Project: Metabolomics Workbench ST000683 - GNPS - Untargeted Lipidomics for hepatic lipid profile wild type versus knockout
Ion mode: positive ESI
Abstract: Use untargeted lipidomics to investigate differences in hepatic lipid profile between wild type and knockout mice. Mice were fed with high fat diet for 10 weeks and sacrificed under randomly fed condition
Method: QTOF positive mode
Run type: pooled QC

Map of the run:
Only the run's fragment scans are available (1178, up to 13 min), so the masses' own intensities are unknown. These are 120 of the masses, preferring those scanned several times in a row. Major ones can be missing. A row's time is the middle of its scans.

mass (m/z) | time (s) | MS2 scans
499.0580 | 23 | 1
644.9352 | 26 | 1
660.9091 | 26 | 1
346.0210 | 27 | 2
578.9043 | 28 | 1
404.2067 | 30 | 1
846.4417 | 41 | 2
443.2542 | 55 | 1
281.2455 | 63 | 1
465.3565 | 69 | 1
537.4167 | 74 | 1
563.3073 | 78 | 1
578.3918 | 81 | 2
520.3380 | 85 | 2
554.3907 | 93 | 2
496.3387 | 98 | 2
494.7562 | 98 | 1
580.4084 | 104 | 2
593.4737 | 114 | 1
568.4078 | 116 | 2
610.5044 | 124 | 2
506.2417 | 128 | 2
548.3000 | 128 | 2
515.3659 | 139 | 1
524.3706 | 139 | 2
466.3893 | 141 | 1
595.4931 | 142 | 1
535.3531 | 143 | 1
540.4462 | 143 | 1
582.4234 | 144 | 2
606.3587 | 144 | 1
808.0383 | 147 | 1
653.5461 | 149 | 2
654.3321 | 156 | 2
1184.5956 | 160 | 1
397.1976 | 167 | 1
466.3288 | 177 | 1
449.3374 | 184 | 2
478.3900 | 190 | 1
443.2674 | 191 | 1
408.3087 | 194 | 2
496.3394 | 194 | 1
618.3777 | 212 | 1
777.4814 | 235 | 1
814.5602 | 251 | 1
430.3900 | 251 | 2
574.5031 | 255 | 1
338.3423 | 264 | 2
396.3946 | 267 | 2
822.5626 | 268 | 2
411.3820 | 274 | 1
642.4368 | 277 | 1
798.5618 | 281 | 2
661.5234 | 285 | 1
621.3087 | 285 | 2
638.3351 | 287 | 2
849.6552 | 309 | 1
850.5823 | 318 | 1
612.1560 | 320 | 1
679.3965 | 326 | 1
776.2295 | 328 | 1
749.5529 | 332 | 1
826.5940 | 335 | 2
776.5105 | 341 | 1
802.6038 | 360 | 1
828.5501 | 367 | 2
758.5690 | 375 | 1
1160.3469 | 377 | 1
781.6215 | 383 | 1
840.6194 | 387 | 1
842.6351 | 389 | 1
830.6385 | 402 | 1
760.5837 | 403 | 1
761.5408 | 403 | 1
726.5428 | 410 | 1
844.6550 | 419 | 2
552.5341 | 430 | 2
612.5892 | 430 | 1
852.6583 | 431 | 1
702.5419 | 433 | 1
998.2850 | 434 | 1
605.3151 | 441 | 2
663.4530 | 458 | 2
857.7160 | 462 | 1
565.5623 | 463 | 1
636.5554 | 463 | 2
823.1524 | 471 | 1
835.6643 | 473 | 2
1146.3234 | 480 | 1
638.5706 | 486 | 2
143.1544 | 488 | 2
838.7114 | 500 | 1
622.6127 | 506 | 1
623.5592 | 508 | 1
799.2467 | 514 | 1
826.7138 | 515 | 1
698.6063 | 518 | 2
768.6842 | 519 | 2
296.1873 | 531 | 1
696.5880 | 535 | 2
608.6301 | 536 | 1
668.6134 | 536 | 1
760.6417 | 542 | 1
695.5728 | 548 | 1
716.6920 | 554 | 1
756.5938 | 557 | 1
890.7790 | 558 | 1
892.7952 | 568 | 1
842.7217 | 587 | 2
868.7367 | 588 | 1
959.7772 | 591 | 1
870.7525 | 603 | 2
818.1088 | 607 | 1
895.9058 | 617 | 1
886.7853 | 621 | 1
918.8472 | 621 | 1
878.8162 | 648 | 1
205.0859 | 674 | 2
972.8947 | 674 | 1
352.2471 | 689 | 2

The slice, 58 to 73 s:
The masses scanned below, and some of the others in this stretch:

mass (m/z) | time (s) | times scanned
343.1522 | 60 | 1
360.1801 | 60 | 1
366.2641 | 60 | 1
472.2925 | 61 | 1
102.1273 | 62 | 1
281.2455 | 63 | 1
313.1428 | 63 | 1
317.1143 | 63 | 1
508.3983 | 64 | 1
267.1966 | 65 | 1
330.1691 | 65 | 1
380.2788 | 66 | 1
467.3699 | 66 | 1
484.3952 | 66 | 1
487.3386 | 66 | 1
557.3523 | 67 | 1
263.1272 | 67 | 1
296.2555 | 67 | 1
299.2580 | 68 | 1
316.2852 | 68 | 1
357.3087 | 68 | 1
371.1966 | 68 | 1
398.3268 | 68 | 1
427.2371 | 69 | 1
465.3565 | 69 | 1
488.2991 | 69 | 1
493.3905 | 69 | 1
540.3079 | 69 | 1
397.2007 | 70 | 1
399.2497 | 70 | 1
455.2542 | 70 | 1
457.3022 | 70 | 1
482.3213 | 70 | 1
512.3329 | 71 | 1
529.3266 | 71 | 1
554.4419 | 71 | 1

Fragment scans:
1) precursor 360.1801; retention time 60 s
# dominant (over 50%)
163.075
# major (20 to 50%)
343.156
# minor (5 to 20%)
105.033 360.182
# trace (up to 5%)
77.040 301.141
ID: Tentatively Di(propylene glycol) dibenzoate, CC(COCC(C)OC(=O)c1ccccc1)OC(=O)c1ccccc1 or a related isomer (C20H22O5, [M+NH4]+). Estimated probability 0.58.
Fragment ions:
- m/z 360.182 C20H26NO5+ (precursor)
- m/z 163.075 C10H11O2+
- m/z 105.033 C7H5O+
Possible structures for C20H22O5 [M+NH4]+ (probability):
- Di(propylene glycol) dibenzoate, CC(COCC(C)OC(=O)c1ccccc1)OC(=O)c1ccccc1 0.40
- 3-(3-benzoyloxypropoxy)propyl benzoate, O=C(OCCCOCCCOC(=O)c1ccccc1)c1ccccc1 0.08
- 2-(2-benzoyloxypropoxy)propyl benzoate, CC(COC(=O)c1ccccc1)OCC(C)OC(=O)c1ccccc1 0.04
- 2-(1-benzoyloxypropan-2-yloxy)propyl benzoate, CC(COC(=O)c1ccccc1)OC(C)COC(=O)c1ccccc1 0.03
- none of these 0.45

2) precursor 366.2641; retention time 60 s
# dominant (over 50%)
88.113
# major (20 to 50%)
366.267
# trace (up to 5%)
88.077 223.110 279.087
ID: Best ion formula, uncertain: C21H36NO4+. Estimated probability 0.85.
Fragment ions:
- m/z 366.267 C21H36NO4+ (precursor)
- m/z 88.113 C5H14N+

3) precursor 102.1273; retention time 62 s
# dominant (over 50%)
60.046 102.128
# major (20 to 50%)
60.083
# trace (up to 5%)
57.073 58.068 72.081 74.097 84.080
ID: Best ion formula, uncertain: C6H16N+.

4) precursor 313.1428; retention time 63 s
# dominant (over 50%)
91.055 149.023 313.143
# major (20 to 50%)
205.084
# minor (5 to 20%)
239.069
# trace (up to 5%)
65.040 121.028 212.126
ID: Tentatively Benzyl butyl phthalate, CCCCOC(=O)c1ccccc1C(=O)OCc1ccccc1 or a related isomer (C19H20O4, [M+H]+). Estimated probability 0.53. Class: Benzene and substituted derivatives.
Fragment ions:
- m/z 313.143 C19H21O4+ (precursor)
- m/z 239.069 C15H11O3+ (loss of C4H10O)
- m/z 149.023 C8H5O3+
- m/z 91.055 C7H7+

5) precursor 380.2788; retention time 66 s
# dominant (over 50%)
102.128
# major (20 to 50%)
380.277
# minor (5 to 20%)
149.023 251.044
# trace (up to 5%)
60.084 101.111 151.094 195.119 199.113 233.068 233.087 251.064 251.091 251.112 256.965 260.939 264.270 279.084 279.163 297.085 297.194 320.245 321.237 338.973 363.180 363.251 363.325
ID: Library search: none. Ranked ion formulas (unconfirmed): C22H38NO4+, score 0.56. Under C22H38NO4+: assigned product ions: 363.251 C22H35O4+, 149.023 C8H5O3+, 102.128 C6H16N+.

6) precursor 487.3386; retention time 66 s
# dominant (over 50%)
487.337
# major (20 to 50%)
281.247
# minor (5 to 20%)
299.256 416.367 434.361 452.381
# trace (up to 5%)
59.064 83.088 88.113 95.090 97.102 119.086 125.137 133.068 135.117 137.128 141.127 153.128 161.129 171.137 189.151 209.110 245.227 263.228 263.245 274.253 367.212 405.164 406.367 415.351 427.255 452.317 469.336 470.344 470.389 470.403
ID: Best ion formula, uncertain: C28H48NaO5+. Another ion of the same compound would help confirm this. Estimated probability 0.73.
Fragment ions:
- m/z 487.337 C28H48NaO5+ (precursor)
- m/z 299.256 C18H35O3+
- m/z 281.247 C18H33O2+
- m/z 245.227 C18H29+
- m/z 153.128 C10H17O+
- m/z 141.127 C9H17O+
- m/z 135.117 C10H15+
- m/z 119.086 C9H11+
- m/z 97.102 C7H13+

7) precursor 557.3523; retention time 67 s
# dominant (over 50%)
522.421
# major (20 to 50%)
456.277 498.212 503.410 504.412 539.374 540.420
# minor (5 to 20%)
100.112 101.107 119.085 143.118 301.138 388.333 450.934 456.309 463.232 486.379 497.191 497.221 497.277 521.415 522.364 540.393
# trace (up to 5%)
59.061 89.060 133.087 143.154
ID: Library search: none. Formula: undetermined. Fragments with one fitting formula: 143.118 C7H15N2O+, 119.085 C9H11+, 101.107 C5H13N2+, 100.112 C6H14N+.

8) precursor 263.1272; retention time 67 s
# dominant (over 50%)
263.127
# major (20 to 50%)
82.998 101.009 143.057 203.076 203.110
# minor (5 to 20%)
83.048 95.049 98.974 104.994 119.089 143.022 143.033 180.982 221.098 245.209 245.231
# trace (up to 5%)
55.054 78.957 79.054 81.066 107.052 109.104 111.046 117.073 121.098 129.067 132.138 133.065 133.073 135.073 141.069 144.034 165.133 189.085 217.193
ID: Best ion formula, uncertain: C15H19O4+. This spectrum alone may not be enough to confirm it. Much of the strong signal is not assigned to this ion.

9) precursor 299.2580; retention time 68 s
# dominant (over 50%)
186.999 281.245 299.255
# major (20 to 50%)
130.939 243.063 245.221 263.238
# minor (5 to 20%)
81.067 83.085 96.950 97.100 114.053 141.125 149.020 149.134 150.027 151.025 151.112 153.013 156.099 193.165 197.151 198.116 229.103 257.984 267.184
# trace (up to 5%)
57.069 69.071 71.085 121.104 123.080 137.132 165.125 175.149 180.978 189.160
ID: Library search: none. Formula: undetermined. Losses from the precursor: 2 H2O to 263.238. Fragments with one fitting formula: 97.100 C7H13+, 83.085 C6H11+.

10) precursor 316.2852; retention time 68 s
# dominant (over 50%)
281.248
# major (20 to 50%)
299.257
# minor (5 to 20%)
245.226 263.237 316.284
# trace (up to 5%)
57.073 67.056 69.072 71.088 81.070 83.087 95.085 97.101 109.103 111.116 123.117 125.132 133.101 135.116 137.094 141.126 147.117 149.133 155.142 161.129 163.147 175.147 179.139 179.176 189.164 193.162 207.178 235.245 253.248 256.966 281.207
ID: Likely formula C18H34O3 ([M+NH4]+, ion C18H38NO3+). Estimated probability 0.98.
Fragment ions:
- m/z 316.284 C18H38NO3+ (precursor)
- m/z 299.257 C18H35O3+ (loss of NH3)
- m/z 281.248 C18H33O2+ (loss of H2O + NH3)
- m/z 263.237 C18H31O+ (loss of 2 H2O + NH3)
- m/z 245.226 C18H29+
- m/z 95.085 C7H11+
Possible structures for C18H34O3 [M+NH4]+ (probability):
- 10-Oxooctadecanoic acid, CCCCCCCCC(=O)CCCCCCCCC(=O)O 0.19
- FA 18:1+1O, CCCCCCCCC1OC1CCCCCCCC(=O)O 0.13
- 9-Oxooctadecanoic acid, CCCCCCCCCC(=O)CCCCCCCC(=O)O 0.10
- 8-oxo-octadecanoic acid, CCCCCCCCCCC(=O)CCCCCCC(=O)O 0.03
- 12-Oxooctadecanoic acid, CCCCCCC(=O)CCCCCCCCCCC(=O)O 0.03
- none of these 0.52

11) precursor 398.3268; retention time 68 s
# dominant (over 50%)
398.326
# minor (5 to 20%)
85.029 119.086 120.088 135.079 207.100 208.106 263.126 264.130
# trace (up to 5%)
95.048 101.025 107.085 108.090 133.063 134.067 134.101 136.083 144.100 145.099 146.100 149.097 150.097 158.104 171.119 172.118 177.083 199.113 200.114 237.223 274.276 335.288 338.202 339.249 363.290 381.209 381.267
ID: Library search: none. Formula: undetermined. Losses from the precursor: H2O + NH3 to 363.290. Fragments with one fitting formula: 119.086 C9H11+, 107.085 C8H11+, 85.029 C4H5O2+.

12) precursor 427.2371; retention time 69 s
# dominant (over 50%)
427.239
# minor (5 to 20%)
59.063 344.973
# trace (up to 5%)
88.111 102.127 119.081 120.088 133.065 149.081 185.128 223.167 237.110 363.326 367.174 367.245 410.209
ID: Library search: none. Formula: undetermined. Fragments with one fitting formula: 119.081 C4H11N2O2+, 102.127 C6H16N+.

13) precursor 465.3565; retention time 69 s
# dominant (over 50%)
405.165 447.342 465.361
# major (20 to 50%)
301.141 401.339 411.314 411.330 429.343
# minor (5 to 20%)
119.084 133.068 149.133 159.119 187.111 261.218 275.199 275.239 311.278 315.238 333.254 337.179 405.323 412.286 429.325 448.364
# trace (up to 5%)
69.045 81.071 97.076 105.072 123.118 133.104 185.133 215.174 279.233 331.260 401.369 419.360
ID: Best ion formula, uncertain: C28H49O5+.

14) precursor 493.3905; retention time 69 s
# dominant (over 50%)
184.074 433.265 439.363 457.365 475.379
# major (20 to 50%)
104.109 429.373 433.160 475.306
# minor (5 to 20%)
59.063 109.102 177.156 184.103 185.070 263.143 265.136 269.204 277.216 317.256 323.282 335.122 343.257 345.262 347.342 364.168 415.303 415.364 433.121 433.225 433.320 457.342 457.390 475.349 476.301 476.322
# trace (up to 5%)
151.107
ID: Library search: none. Formula: undetermined. Losses from the precursor: H2O to 475.379. Fragments with one fitting formula: 109.102 C8H13+.

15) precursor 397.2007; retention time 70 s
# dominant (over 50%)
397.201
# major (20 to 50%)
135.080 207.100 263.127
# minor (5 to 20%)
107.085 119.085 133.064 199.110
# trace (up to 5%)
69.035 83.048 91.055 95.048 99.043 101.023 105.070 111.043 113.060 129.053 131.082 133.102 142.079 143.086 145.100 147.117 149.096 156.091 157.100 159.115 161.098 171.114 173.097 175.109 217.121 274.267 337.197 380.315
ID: Best ion formula, uncertain: C24H29O5+. Estimated probability 0.58.
Fragment ions:
- m/z 397.201 C24H29O5+ (precursor)
- m/z 263.127 C15H19O4+
- m/z 217.121 C14H17O2+
- m/z 157.100 C12H13+
- m/z 149.096 C10H13O+
- m/z 135.080 C9H11O+
- m/z 133.102 C10H13+
- m/z 133.064 C9H9O+
- m/z 119.085 C9H11+
- m/z 111.043 C6H7O2+
- m/z 107.085 C8H11+
- m/z 105.070 C8H9+
- m/z 101.023 C4H5O3+
- m/z 91.055 C7H7+
- m/z 83.048 C5H7O+
Possible structures for C24H30O6 [M+H-H2O]+ (probability):
- Dimethyldibenzylidene sorbitol, Cc1ccc(C2OC3COC(c4ccc(C)c(C)c4)OC3C(C(O)CO)O2)cc1C 0.10
- Cc1cc(C)cc(C2OC3COC(c4cc(C)cc(C)c4)OC3C(C(O)CO)O2)c1 0.03
- none of these 0.87

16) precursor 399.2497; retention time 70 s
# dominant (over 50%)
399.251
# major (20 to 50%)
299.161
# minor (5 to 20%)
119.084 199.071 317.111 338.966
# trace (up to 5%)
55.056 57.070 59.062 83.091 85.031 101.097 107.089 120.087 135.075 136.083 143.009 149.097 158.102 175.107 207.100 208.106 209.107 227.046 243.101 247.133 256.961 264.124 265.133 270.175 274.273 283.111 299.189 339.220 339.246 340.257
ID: [M+H]+ of C18H39O7P; best candidate, uncertain: Tri(butoxyethyl)phosphate, CCCCOCCOP(=O)(OCCOCCCC)OCCOCCCC.

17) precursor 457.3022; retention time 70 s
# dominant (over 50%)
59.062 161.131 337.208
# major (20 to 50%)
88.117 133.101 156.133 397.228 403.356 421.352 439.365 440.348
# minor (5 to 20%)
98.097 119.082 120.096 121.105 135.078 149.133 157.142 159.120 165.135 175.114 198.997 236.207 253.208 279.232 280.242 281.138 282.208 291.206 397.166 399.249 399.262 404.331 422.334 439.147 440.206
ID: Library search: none. Formula: undetermined. Fragments with one fitting formula: 149.133 C11H17+, 133.101 C10H13+, 98.097 C6H12N+.

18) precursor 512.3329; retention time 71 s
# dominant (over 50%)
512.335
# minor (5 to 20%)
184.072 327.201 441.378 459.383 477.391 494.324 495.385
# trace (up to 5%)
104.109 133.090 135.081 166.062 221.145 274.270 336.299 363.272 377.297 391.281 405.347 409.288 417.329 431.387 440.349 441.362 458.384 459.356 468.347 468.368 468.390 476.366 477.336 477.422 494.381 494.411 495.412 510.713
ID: Best ion formula, uncertain: C24H51NO8P+.

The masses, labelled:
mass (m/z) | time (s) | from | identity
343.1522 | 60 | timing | probably [M+H]+ of the molecule that gives 360.1801 (tentatively Di(propylene glycol) dibenzoate or an isomer), usually a lab contaminant
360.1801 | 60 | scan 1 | tentatively Di(propylene glycol) dibenzoate or an isomer, C20H22O5 [M+NH4]+, usually a lab contaminant
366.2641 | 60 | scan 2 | tentatively C21H36NO4+
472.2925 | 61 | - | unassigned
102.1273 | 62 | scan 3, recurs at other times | tentatively C6H16N+ (perhaps background, or a peak's tail)
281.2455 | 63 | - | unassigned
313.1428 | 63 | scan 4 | tentatively Benzyl butyl phthalate or an isomer, C19H20O4 [M+H]+, usually a lab contaminant
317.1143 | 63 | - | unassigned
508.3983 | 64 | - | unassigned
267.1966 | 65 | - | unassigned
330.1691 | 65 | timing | probably [M+NH4]+ of the molecule that gives 313.1428 (tentatively Benzyl butyl phthalate or an isomer), usually a lab contaminant
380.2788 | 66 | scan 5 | unassigned
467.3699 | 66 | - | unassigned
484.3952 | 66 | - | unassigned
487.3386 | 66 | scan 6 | tentatively C28H48NaO5+
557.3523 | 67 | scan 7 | unassigned
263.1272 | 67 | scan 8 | tentatively C15H19O4+ (the spectrum may be mixed)
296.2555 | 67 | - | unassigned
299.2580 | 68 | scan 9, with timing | probably [M+H]+ of the molecule that gives 316.2852 (C18H34O3)
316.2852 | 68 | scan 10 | probably C18H34O3 [M+NH4]+
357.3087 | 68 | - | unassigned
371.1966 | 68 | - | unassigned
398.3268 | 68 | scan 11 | unassigned
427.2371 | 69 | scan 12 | unassigned
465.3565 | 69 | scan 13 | tentatively C28H49O5+
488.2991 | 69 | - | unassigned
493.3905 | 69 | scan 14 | unassigned
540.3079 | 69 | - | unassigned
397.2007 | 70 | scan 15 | tentatively C24H29O5+
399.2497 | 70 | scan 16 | tentatively Tri(butoxyethyl)phosphate, C18H39O7P [M+H]+, usually a lab contaminant
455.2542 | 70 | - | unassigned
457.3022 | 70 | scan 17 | unassigned
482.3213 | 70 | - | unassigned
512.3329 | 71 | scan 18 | tentatively C24H51NO8P+
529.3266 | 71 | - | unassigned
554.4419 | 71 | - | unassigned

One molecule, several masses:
- At 60 s, 2 masses probably come from one molecule, tentatively Di(propylene glycol) dibenzoate or an isomer (C20H22O5), usually a lab contaminant: 360.1801 [M+NH4]+ and 343.1522 [M+H]+.
- At 63 s, 2 masses probably come from one molecule, tentatively Benzyl butyl phthalate or an isomer (C19H20O4), usually a lab contaminant: 313.1428 [M+H]+ and 330.1691 [M+NH4]+.
- At 68 s, 2 masses probably come from one molecule, C18H34O3: 316.2852 [M+NH4]+ and 299.2580 [M+H]+.